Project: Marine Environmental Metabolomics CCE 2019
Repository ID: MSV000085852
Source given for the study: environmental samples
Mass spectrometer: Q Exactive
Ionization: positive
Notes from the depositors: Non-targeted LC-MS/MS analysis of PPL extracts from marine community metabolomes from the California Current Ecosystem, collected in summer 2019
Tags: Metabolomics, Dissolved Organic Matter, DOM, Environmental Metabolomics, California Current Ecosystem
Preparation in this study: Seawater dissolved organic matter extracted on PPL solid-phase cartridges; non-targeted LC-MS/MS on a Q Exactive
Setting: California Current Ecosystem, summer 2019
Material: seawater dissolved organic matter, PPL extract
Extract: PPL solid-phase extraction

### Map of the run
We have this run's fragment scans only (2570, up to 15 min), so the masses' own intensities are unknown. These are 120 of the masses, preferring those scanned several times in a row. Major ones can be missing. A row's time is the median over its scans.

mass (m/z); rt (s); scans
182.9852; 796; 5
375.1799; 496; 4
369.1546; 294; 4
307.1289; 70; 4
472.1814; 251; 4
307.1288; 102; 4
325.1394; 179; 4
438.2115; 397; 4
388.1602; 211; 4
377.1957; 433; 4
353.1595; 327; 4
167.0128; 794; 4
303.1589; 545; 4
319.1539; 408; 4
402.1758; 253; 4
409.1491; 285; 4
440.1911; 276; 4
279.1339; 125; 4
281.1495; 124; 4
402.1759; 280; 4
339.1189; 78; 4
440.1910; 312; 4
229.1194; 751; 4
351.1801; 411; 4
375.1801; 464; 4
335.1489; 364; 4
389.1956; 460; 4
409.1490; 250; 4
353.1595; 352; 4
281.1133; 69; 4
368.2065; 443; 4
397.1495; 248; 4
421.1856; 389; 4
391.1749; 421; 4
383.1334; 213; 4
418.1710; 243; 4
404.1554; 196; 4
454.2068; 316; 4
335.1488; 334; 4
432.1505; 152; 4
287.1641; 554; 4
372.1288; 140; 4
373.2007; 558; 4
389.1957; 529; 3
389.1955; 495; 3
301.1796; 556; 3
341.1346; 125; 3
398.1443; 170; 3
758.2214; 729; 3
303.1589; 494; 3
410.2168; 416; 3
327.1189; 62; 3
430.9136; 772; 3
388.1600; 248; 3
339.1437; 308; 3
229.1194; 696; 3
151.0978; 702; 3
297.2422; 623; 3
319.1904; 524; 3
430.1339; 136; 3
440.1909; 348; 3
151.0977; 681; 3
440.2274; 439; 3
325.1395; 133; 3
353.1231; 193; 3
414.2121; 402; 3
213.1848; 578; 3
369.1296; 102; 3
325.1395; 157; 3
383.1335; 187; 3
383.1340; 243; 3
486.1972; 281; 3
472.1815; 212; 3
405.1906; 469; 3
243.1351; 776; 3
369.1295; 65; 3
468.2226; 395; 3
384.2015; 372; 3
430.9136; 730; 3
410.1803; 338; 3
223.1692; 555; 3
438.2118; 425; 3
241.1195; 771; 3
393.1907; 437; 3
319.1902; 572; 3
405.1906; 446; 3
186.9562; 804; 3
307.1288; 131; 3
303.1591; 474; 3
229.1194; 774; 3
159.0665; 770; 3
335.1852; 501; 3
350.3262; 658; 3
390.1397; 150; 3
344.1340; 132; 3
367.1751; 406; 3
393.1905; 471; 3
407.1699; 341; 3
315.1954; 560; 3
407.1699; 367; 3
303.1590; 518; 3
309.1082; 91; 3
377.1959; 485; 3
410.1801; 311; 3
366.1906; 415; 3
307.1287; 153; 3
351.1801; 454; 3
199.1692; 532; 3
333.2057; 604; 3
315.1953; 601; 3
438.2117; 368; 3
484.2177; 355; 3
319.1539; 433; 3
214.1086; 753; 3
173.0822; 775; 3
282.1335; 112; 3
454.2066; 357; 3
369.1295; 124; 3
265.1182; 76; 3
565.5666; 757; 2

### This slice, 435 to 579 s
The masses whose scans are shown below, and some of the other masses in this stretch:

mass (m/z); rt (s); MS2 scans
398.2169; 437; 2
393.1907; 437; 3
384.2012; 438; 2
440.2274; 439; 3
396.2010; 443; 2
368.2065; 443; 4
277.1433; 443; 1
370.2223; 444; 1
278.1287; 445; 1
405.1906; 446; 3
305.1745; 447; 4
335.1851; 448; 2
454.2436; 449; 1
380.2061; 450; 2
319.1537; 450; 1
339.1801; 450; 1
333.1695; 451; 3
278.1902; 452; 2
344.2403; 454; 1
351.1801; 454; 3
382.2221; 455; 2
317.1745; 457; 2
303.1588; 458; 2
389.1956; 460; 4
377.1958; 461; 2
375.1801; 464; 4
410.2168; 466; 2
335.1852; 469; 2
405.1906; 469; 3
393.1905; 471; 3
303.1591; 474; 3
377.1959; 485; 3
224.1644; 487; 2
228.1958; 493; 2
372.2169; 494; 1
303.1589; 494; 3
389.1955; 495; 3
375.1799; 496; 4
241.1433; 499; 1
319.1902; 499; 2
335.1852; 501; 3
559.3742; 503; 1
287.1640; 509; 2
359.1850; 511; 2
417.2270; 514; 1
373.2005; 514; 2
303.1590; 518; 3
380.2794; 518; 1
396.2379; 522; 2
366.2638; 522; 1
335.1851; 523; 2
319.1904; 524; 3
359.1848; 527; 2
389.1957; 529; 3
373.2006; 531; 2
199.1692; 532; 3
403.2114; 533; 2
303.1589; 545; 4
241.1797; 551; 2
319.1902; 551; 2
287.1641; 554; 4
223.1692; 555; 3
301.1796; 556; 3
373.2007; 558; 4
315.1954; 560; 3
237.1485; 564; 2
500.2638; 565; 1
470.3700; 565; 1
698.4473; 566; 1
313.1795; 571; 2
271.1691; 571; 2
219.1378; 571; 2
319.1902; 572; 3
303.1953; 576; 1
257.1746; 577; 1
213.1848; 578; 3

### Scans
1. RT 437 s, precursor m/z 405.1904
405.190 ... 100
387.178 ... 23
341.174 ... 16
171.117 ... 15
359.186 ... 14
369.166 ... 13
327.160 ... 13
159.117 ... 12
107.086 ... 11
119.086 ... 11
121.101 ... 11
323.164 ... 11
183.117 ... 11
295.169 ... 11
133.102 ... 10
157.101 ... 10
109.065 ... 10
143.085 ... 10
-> Ion C22H29O7+, likely [M+H]+ of C22H28O7; structure open. (p = 0.86).
Fragment ions: m/z 107.086 C8H11+; m/z 109.065 C7H9O+; m/z 119.086 C9H11+; m/z 121.101 C9H13+; m/z 143.085 C11H11+; m/z 183.117 C14H15+; m/z 295.169 C20H23O2+ loss of C2H6O5; m/z 323.164 C21H23O3+; m/z 327.160 C20H23O4+ loss of C2H6O3; m/z 341.174 C21H25O4+ loss of CH2O2 + H2O; m/z 359.186 C21H27O5+ loss of CH2O2; m/z 405.190 precursor

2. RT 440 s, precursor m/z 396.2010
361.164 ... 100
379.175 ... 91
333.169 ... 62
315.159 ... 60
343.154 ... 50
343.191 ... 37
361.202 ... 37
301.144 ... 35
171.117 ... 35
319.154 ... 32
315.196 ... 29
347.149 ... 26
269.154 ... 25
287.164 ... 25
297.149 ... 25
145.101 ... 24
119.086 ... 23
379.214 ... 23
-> Ion C20H30NO7+, likely [M+NH4]+ of C20H26O7; structure open. (p = 0.96).
Fragment ions: m/z 119.086 C9H11+; m/z 269.154 C18H21O2+; m/z 297.149 C19H21O3+; m/z 301.144 C18H21O4+; m/z 315.159 C19H23O4+; m/z 319.154 C18H23O5+ loss of C2H7NO2; m/z 333.169 C19H25O5+ loss of CH5NO2; m/z 347.149 C19H23O6+

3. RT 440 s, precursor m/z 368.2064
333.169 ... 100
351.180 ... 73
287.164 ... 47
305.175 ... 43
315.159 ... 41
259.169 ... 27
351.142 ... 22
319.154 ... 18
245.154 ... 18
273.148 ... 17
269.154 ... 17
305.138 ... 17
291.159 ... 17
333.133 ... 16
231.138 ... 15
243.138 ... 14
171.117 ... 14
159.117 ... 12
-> Ion C19H30NO6+, likely [M+NH4]+ of C19H26O6; structure open. (p = 0.97).
Fragment ions: m/z 231.138 C15H19O2+ loss of C4H11NO4; m/z 245.154 C16H21O2+ loss of C3H9NO4; m/z 259.169 C17H23O2+ loss of C2H7NO4; m/z 269.154 C18H21O2+; m/z 273.148 C17H21O3+; m/z 287.164 C18H23O3+; m/z 291.159 C17H23O4+ loss of C2H7NO2; m/z 305.175 C18H25O4+ loss of CH5NO2; m/z 315.159 C19H23O4+ loss of 2 H2O + NH3; m/z 319.154 C18H23O5+; m/z 351.180 C19H27O6+ loss of NH3

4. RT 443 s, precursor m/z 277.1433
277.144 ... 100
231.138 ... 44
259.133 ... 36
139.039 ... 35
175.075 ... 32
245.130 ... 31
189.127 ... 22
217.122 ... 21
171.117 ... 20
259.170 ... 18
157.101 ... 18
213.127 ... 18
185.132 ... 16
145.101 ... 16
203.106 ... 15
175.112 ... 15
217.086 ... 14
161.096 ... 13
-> Ion formula C16H21O4+; adduct and structure open. (p = 1.00).
Fragment ions: m/z 139.039 C7H7O3+ loss of C9H14O; m/z 161.096 C11H13O+ loss of C5H8O3; m/z 175.075 C11H11O2+ loss of C5H10O2; m/z 175.112 C12H15O+ loss of C4H6O3; m/z 185.132 C14H17+ loss of C2H4O4; m/z 189.127 C13H17O+ loss of C3H4O3; m/z 203.106 C13H15O2+ loss of C3H6O2; m/z 213.127 C15H17O+ loss of CH2O2 + H2O; m/z 217.086 C13H13O3+ loss of C3H8O; m/z 217.122 C14H17O2+ loss of C2H4O2; m/z 259.133 C16H19O3+ loss of H2O; m/z 277.144 precursor

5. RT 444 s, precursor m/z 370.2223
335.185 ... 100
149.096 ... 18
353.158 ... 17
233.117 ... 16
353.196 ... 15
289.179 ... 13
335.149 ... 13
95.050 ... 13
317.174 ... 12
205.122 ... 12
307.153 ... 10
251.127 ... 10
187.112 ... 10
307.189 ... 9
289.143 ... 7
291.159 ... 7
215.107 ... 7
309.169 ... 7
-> Ion C19H32NO6+, likely [M+NH4]+ of C19H28O6; structure open.

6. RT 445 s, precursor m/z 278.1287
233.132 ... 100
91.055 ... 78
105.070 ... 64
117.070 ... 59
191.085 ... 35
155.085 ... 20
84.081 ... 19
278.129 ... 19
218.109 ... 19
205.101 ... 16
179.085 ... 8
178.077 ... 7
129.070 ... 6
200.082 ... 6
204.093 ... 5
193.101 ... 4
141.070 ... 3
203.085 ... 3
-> Losses from the precursor: C2H4O2 to 218.109. Low-mass fragments fit 129.070 C10H9+, 117.070 C9H9+, 105.070 C8H9+, 91.055 C7H7+, 84.081 C5H10N+.

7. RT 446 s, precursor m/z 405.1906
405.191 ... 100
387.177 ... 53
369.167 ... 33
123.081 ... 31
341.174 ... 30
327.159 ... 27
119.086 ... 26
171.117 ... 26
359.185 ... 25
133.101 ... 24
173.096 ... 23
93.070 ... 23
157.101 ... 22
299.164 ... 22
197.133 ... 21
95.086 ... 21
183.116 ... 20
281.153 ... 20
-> Ion C22H29O7+, likely [M+H]+ of C22H28O7; structure open. (p = 0.86).
Fragment ions: m/z 93.070 C7H9+; m/z 95.086 C7H11+; m/z 119.086 C9H11+; m/z 123.081 C8H11O+; m/z 197.133 C15H17+; m/z 281.153 C19H21O2+ loss of C3H8O5; m/z 299.164 C19H23O3+ loss of C3H6O4; m/z 405.191 precursor

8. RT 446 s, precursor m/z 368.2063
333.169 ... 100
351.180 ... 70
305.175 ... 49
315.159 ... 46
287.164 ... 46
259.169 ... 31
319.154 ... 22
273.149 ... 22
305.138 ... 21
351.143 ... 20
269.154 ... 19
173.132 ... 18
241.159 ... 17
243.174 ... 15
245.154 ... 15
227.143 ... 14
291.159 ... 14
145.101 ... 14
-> Ion C19H30NO6+, likely [M+NH4]+ of C19H26O6; structure open. (p = 0.96).
Fragment ions: m/z 173.132 C13H17+ loss of C6H13NO6; m/z 227.143 C16H19O+; m/z 241.159 C17H21O+; m/z 243.174 C17H23O+ loss of C2H7NO5; m/z 245.154 C16H21O2+ loss of C3H9NO4; m/z 259.169 C17H23O2+ loss of C2H7NO4; m/z 269.154 C18H21O2+; m/z 273.149 C17H21O3+; m/z 287.164 C18H23O3+; m/z 291.159 C17H23O4+ loss of C2H7NO2; m/z 305.138 C17H21O5+; m/z 305.175 C18H25O4+ loss of CH5NO2; m/z 315.159 C19H23O4+ loss of 2 H2O + NH3; m/z 319.154 C18H23O5+; m/z 351.180 C19H27O6+ loss of NH3

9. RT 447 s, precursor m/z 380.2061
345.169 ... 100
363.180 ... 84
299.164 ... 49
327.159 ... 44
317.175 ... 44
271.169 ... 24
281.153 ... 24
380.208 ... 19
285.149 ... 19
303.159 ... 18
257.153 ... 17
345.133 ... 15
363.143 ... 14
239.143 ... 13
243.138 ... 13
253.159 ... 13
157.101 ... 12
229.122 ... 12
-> Ion C20H30NO6+, likely [M+NH4]+ of C20H26O6; structure open. (p = 0.98).
Fragment ions: m/z 239.143 C17H19O+; m/z 253.159 C18H21O+; m/z 257.153 C17H21O2+ loss of C3H9NO4; m/z 271.169 C18H23O2+ loss of C2H7NO4; m/z 285.149 C18H21O3+; m/z 303.159 C18H23O4+ loss of C2H7NO2; m/z 317.175 C19H25O4+ loss of CH5NO2; m/z 327.159 C20H23O4+ loss of 2 H2O + NH3; m/z 363.180 C20H27O6+ loss of NH3; m/z 380.208 precursor

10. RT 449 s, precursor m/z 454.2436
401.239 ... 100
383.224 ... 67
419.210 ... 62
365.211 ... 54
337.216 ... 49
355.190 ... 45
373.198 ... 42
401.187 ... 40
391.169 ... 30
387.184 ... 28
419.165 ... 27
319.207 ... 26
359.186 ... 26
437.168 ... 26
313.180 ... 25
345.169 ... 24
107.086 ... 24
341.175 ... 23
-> Ion C23H36NO8+, likely [M+NH4]+ of C23H32O8; structure open.

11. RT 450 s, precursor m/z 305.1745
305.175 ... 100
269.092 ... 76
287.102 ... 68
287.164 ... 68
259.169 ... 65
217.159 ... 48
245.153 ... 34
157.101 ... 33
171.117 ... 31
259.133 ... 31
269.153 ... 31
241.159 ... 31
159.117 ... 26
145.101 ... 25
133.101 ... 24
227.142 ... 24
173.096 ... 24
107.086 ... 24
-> Ion formula C18H25O4+; adduct and structure open. (p = 1.00).
Fragment ions: m/z 107.086 C8H11+ loss of C10H14O4; m/z 217.159 C15H21O+ loss of C3H4O3; m/z 241.159 C17H21O+ loss of CH2O2 + H2O; m/z 245.153 C16H21O2+ loss of C2H4O2; m/z 259.133 C16H19O3+ loss of C2H6O; m/z 259.169 C17H23O2+ loss of CH2O2; m/z 287.164 C18H23O3+ loss of H2O; m/z 305.175 precursor

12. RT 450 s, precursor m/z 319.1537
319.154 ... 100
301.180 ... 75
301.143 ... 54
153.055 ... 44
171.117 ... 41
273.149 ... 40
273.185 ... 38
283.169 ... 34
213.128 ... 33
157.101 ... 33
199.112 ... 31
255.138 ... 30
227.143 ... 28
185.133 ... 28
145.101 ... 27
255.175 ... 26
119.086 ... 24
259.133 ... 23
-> Ion formula C18H23O5+; adduct and structure open. (p = 1.00).
Fragment ions: m/z 119.086 C9H11+; m/z 153.055 C8H9O3+ loss of C10H14O2; m/z 185.133 C14H17+ loss of C4H6O5; m/z 199.112 C14H15O+ loss of C4H8O4; m/z 213.128 C15H17O+ loss of C3H6O4; m/z 227.143 C16H19O+ loss of C2H4O4; m/z 255.138 C17H19O2+ loss of CH2O2 + H2O; m/z 259.133 C16H19O3+ loss of C2H4O2; m/z 273.149 C17H21O3+ loss of CH2O2; m/z 301.143 C18H21O4+ loss of H2O; m/z 319.154 precursor

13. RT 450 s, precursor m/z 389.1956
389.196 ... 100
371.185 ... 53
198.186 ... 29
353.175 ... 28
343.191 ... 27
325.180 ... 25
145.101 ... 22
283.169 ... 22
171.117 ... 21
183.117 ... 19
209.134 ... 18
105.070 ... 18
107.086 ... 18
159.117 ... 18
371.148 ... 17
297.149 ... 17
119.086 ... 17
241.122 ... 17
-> Ion C22H29O6+, likely [M+H]+ of C22H28O6; structure open. (p = 0.85).
Fragment ions: m/z 105.070 C8H9+; m/z 107.086 C8H11+; m/z 119.086 C9H11+; m/z 183.117 C14H15+; m/z 209.134 C16H17+ loss of C6H12O6; m/z 283.169 C19H23O2+ loss of C3H6O4; m/z 297.149 C19H21O3+ loss of C3H8O3; m/z 325.180 C21H25O3+ loss of CH2O2 + H2O; m/z 343.191 C21H27O4+ loss of CH2O2; m/z 353.175 C22H25O4+ loss of 2 H2O; m/z 371.185 C22H27O5+ loss of H2O; m/z 389.196 precursor
Structure candidates for C22H28O6 [M+H]+, most likely first: Quassin, COC1=CC(C)C2CC3OC(=O)CC4C(C)=C(OC)C(=O)C(C2(C)C1=O)C34C 0.16; COC1=CC(C)C2CC3OC(=O)C=C4C(C)C5OCOC5C(C43C)C2(C)C1=O 0.06; CC1CC(O)C2C3(C)C(=O)C34CCCC3(CC23C12CCC1(CCOC1=O)O2)O4 0.03; not listed 0.75

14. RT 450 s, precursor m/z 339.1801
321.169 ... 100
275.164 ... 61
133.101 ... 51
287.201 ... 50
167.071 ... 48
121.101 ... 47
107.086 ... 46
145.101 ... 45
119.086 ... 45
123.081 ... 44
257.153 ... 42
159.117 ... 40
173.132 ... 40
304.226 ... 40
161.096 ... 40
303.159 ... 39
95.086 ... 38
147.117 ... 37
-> Ion C18H27O6+, likely [M+H]+ of C18H26O6; structure open. (p = 0.94).
Fragment ions: m/z 95.086 C7H11+; m/z 107.086 C8H11+; m/z 119.086 C9H11+; m/z 121.101 C9H13+; m/z 123.081 C8H11O+; m/z 147.117 C11H15+ loss of C7H12O6; m/z 161.096 C11H13O+ loss of C7H14O5; m/z 167.071 C9H11O3+ loss of C9H16O3; m/z 173.132 C13H17+ loss of C5H10O6; m/z 257.153 C17H21O2+; m/z 275.164 C17H23O3+ loss of CH2O2 + H2O; m/z 303.159 C18H23O4+ loss of 2 H2O

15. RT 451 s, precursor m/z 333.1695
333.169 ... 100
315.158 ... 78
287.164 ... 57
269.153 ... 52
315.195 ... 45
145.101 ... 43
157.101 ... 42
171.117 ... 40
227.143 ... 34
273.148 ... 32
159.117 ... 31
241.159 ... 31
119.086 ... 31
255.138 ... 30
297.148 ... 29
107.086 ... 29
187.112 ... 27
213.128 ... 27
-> Ion formula C19H25O5+; adduct and structure open. (p = 1.00).
Fragment ions: m/z 107.086 C8H11+; m/z 119.086 C9H11+; m/z 187.112 C13H15O+ loss of C6H10O4; m/z 213.128 C15H17O+ loss of C4H8O4; m/z 227.143 C16H19O+ loss of C3H6O4; m/z 241.159 C17H21O+ loss of C2H4O4; m/z 255.138 C17H19O2+ loss of C2H6O3; m/z 333.169 precursor

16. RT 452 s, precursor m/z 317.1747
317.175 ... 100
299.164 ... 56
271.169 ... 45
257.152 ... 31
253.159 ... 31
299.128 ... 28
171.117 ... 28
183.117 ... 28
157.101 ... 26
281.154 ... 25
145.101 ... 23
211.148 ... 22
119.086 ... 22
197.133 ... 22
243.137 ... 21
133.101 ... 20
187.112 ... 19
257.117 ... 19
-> Ion C19H25O4+, likely [M+H]+ of C19H24O4; structure open. (p = 0.75).
Fragment ions: m/z 119.086 C9H11+ loss of C10H14O4; m/z 183.117 C14H15+ loss of C5H10O4; m/z 187.112 C13H15O+ loss of C6H10O3; m/z 197.133 C15H17+ loss of C4H8O4; m/z 211.148 C16H19+ loss of C3H6O4; m/z 253.159 C18H21O+ loss of CH2O2 + H2O; m/z 257.117 C16H17O3+ loss of C3H8O; m/z 271.169 C18H23O2+ loss of CH2O2; m/z 281.154 C19H21O2+ loss of 2 H2O; m/z 299.164 C19H23O3+ loss of H2O; m/z 317.175 precursor

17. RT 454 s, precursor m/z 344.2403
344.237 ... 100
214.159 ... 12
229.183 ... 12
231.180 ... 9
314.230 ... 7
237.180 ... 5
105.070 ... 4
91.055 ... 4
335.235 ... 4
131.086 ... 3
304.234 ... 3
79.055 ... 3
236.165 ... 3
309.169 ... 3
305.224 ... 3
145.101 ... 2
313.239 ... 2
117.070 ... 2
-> Losses from the precursor: CH2O to 314.230. Low-mass fragments fit 131.086 C10H11+, 117.070 C9H9+, 105.070 C8H9+, 91.055 C7H7+, 79.055 C6H7+.

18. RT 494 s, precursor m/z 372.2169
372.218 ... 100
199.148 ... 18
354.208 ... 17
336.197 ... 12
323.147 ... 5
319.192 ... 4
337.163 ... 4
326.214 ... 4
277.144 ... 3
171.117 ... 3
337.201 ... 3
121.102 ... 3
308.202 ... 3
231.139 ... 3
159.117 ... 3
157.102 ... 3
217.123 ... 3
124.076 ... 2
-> Ion formula C22H30NO4+; adduct and structure open. (p = 1.00).
Fragment ions: m/z 121.102 C9H13+; m/z 124.076 C7H10NO+; m/z 199.148 C15H19+ loss of C7H11NO4; m/z 217.123 C14H17O2+ loss of C8H13NO2; m/z 231.139 C15H19O2+ loss of C7H11NO2; m/z 277.144 C16H21O4+ loss of C6H9N; m/z 308.202 C21H26NO+ loss of CH2O2 + H2O; m/z 319.192 C19H27O4+ loss of C3H3N; m/z 336.197 C22H26NO2+ loss of 2 H2O; m/z 354.208 C22H28NO3+ loss of H2O; m/z 372.218 precursor

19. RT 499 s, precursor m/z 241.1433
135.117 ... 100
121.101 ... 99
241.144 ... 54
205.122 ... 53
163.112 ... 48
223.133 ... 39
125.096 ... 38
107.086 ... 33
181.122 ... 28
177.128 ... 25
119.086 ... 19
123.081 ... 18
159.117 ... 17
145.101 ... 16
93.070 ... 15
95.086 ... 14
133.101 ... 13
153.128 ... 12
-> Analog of 3-Butylidene-6,7-dihydroxy-4,5,6,7-tetrahydro-2-benzofuran-1(3H)-one (CCC=Cc1oc(O)c2c1CCC(O)C2O); mass difference +16.0313, +CH4. Formula C13H20O4, [M+H]+. The link is tentative.
Fragment ions: m/z 93.070 C7H9+ loss of C6H12O4; m/z 95.086 C7H11+ loss of C6H10O4; m/z 107.086 C8H11+ loss of C5H10O4; m/z 119.086 C9H11+ loss of C4H10O4; m/z 121.101 C9H13+ loss of C4H8O4; m/z 123.081 C8H11O+ loss of C5H10O3; m/z 125.096 C8H13O+ loss of C5H8O3; m/z 135.117 C10H15+ loss of C3H6O4; m/z 153.128 C10H17O+ loss of C3H4O3; m/z 163.112 C11H15O+ loss of C2H6O3; m/z 177.128 C12H17O+ loss of CH2O2 + H2O; m/z 181.122 C11H17O2+ loss of C2H4O2; m/z 205.122 C13H17O2+ loss of 2 H2O; m/z 223.133 C13H19O3+ loss of H2O; m/z 241.144 precursor

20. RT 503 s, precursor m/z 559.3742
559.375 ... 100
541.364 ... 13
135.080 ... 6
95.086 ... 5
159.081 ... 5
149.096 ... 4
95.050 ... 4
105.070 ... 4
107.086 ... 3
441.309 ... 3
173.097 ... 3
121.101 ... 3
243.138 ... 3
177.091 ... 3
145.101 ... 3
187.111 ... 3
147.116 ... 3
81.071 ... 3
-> Tentative composition C32H51N2O6+. (p = 0.58).
Fragment ions: m/z 81.071 C6H9+; m/z 95.050 C6H7O+; m/z 95.086 C7H11+; m/z 105.070 C8H9+; m/z 107.086 C8H11+; m/z 121.101 C9H13+; m/z 135.080 C9H11O+; m/z 147.116 C11H15+; m/z 149.096 C10H13O+; m/z 159.081 C11H11O+; m/z 177.091 C11H13O2+; m/z 243.138 C16H19O2+; m/z 441.309 C24H43NO6+•; m/z 541.364 C32H49N2O5+ loss of H2O; m/z 559.375 precursor

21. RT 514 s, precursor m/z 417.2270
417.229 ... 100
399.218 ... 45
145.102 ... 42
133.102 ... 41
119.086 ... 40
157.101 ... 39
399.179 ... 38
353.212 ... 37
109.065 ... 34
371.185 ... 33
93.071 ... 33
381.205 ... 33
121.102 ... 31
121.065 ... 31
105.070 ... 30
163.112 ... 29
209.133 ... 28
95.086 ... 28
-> Ion formula C24H33O6+; adduct and structure open. (p = 1.00).
Fragment ions: m/z 93.071 C7H9+; m/z 95.086 C7H11+; m/z 105.070 C8H9+; m/z 109.065 C7H9O+; m/z 119.086 C9H11+; m/z 121.065 C8H9O+; m/z 121.102 C9H13+; m/z 163.112 C11H15O+; m/z 209.133 C16H17+; m/z 353.212 C23H29O3+ loss of CH2O2 + H2O; m/z 399.218 C24H31O5+ loss of H2O; m/z 417.229 precursor

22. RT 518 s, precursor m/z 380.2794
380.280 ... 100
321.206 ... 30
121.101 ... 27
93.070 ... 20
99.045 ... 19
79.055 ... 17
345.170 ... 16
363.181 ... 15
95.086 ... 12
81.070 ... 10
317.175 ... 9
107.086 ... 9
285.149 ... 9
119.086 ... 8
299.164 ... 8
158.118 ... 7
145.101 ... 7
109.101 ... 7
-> Ion C22H38NO4+, likely [M]+ of C22H38NO4; structure open. (p = 0.84).
Fragment ions: m/z 79.055 C6H7+; m/z 81.070 C6H9+; m/z 93.070 C7H9+; m/z 95.086 C7H11+; m/z 99.045 C5H7O2+; m/z 107.086 C8H11+; m/z 109.101 C8H13+; m/z 119.086 C9H11+; m/z 121.101 C9H13+; m/z 158.118 C8H16NO2+; m/z 321.206 C19H29O4+ loss of C3H9N; m/z 380.280 precursor
Structure candidates for C22H38NO4 [M]+, most likely first: CCC=CCC=CCC=CCCCC(=O)OC(CC[N+](C)(C)C)CC(=O)O (in silico) 0.12; not listed 0.88

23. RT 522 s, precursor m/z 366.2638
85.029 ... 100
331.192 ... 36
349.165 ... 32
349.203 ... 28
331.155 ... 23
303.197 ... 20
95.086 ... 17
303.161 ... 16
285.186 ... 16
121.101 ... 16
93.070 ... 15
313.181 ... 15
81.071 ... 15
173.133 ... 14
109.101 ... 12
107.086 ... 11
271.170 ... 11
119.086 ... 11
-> Ion formula C21H36NO4+; adduct and structure open. (p = 1.00). Likely class: Fatty Acyls.
Fragment ions: m/z 81.071 C6H9+; m/z 85.029 C4H5O2+; m/z 93.070 C7H9+; m/z 95.086 C7H11+; m/z 107.086 C8H11+; m/z 109.101 C8H13+; m/z 119.086 C9H11+; m/z 121.101 C9H13+; m/z 173.133 C13H17+ loss of C8H19NO4; m/z 271.170 C18H23O2+; m/z 285.186 C19H25O2+; m/z 303.197 C19H27O3+

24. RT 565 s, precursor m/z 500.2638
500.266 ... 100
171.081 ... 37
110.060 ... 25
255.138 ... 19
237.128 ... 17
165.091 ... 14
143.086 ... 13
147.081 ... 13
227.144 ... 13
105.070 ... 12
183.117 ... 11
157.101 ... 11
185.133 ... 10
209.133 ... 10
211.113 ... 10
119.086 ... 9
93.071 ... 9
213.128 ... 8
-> Ion formula C28H38NO7+; adduct and structure open. (p = 0.97).
Fragment ions: m/z 93.071 C7H9+; m/z 105.070 C8H9+; m/z 119.086 C9H11+; m/z 143.086 C11H11+; m/z 147.081 C10H11O+; m/z 165.091 C10H13O2+; m/z 171.081 C12H11O+; m/z 183.117 C14H15+; m/z 185.133 C14H17+; m/z 209.133 C16H17+; m/z 211.113 C15H15O+; m/z 213.128 C15H17O+; m/z 227.144 C16H19O+; m/z 237.128 C17H17O+; m/z 500.266 precursor

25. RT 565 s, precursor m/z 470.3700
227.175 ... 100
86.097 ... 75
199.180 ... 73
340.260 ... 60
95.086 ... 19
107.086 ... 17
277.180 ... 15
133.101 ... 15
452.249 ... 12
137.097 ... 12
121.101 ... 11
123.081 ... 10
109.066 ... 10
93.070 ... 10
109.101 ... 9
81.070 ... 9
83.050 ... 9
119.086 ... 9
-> Ion formula C24H48N5O4+; adduct and structure open. (p = 0.97).
Fragment ions: m/z 81.070 C6H9+; m/z 83.050 C5H7O+; m/z 86.097 C5H12N+; m/z 93.070 C7H9+; m/z 95.086 C7H11+; m/z 107.086 C8H11+; m/z 109.066 C7H9O+; m/z 109.101 C8H13+; m/z 119.086 C9H11+; m/z 121.101 C9H13+; m/z 123.081 C8H11O+; m/z 137.097 C9H13O+; m/z 199.180 C11H23N2O+; m/z 227.175 C12H23N2O2+; m/z 340.260 C18H34N3O3+ loss of C6H14N2O

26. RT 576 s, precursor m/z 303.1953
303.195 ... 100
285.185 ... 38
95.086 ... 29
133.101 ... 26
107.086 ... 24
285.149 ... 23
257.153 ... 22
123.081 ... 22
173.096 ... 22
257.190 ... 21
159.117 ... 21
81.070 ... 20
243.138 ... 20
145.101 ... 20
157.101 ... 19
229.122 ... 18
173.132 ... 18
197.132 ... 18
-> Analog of Damsin (C=C1C(=O)OC2C1CCC(C)C1CCC(=O)C12C); mass difference +54.0470, +C4H6. Likely C19H26O3, observed as [M+H]+. The formula is firmer than the structure.
Fragment ions: m/z 81.070 C6H9+; m/z 95.086 C7H11+; m/z 107.086 C8H11+ loss of C11H16O3; m/z 123.081 C8H11O+ loss of C11H16O2; m/z 173.132 C13H17+ loss of C6H10O3; m/z 197.132 C15H17+ loss of C4H10O3; m/z 243.138 C16H19O2+ loss of C3H8O; m/z 257.190 C18H25O+ loss of CH2O2; m/z 285.185 C19H25O2+ loss of H2O; m/z 303.195 precursor

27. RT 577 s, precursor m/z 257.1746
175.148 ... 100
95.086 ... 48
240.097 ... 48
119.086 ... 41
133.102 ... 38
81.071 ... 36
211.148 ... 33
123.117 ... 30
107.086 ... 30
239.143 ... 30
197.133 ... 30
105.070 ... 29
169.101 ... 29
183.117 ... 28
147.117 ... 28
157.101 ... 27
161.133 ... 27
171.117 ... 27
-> Ion C14H25O4+, likely [M+H]+ of C14H24O4; structure open. (p = 0.91).
Fragment ions: m/z 81.071 C6H9+ loss of C8H16O4; m/z 95.086 C7H11+ loss of C7H14O4; m/z 105.070 C8H9+; m/z 107.086 C8H11+ loss of C6H14O4; m/z 119.086 C9H11+; m/z 123.117 C9H15+ loss of C5H10O4; m/z 147.117 C11H15+; m/z 161.133 C12H17+; m/z 169.101 C13H13+; m/z 175.148 C13H19+

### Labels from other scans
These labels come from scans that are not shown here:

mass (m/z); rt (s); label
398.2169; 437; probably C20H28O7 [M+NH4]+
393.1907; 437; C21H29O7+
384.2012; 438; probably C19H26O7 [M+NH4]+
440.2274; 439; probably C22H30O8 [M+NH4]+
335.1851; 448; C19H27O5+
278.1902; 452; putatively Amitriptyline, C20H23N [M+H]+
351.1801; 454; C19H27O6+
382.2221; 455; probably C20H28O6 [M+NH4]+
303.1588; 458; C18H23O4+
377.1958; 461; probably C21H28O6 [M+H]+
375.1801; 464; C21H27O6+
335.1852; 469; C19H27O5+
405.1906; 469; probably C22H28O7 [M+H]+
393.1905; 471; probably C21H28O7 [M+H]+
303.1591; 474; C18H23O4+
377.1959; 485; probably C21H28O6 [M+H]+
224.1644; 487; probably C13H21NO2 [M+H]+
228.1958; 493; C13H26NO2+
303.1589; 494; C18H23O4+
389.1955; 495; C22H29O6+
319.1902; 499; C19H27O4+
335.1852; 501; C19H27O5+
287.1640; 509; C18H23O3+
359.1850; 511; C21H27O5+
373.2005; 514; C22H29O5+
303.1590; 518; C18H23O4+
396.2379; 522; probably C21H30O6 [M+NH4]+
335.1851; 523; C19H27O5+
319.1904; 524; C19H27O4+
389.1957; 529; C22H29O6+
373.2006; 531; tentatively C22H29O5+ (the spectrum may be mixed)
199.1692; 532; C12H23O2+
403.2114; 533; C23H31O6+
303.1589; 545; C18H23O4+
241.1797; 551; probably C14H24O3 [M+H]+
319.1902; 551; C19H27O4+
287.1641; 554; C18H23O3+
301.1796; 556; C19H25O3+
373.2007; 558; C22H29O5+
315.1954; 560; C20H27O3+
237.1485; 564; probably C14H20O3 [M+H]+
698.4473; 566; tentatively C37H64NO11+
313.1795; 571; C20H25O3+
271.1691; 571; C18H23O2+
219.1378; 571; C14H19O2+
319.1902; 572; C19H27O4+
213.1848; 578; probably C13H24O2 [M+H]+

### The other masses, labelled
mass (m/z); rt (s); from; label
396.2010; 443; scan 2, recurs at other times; probably C20H26O7 [M+NH4]+ (perhaps background, or a peak's tail)
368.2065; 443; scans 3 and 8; probably C19H26O6 [M+NH4]+
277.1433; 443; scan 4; C16H21O4+
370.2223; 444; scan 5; probably C19H28O6 [M+NH4]+
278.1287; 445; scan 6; unlabelled
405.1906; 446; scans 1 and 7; probably C22H28O7 [M+H]+
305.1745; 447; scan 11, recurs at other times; C18H25O4+ (perhaps background, or a peak's tail)
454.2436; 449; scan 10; probably C23H32O8 [M+NH4]+
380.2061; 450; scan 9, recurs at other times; probably C20H26O6 [M+NH4]+ (perhaps background, or a peak's tail)
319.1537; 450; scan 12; C18H23O5+
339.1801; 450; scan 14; probably C18H26O6 [M+H]+
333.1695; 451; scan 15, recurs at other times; C19H25O5+ (perhaps background, or a peak's tail)
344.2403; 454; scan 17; unlabelled
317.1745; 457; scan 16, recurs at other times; probably C19H24O4 [M+H]+ (perhaps background, or a peak's tail)
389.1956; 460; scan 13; probably C22H28O6 [M+H]+
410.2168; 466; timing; probably [M+NH4]+ of the molecule that gives 393.1905 (C21H28O7)
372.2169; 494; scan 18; C22H30NO4+
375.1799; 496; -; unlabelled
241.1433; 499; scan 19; probably C13H20O4 [M+H]+
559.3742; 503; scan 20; tentatively C32H51N2O6+
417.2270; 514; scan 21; C24H33O6+
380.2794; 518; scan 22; probably C22H38NO4 [M]+
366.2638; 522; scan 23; C21H36NO4+
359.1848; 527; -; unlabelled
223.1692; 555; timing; probably [M+H-H2O]+ of the molecule that gives 241.1797 (C14H24O3)
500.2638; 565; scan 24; C28H38NO7+
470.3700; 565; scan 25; C24H48N5O4+
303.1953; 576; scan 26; probably C19H26O3 [M+H]+
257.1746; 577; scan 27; probably C14H24O4 [M+H]+

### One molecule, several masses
- At 471 s, 2 masses probably come from one molecule, C21H28O7: 393.1905 [M+H]+ and 410.2168 [M+NH4]+.
- At 551 s, 2 masses probably come from one molecule, C14H24O3: 241.1797 [M+H]+ and 223.1692 [M+H-H2O]+.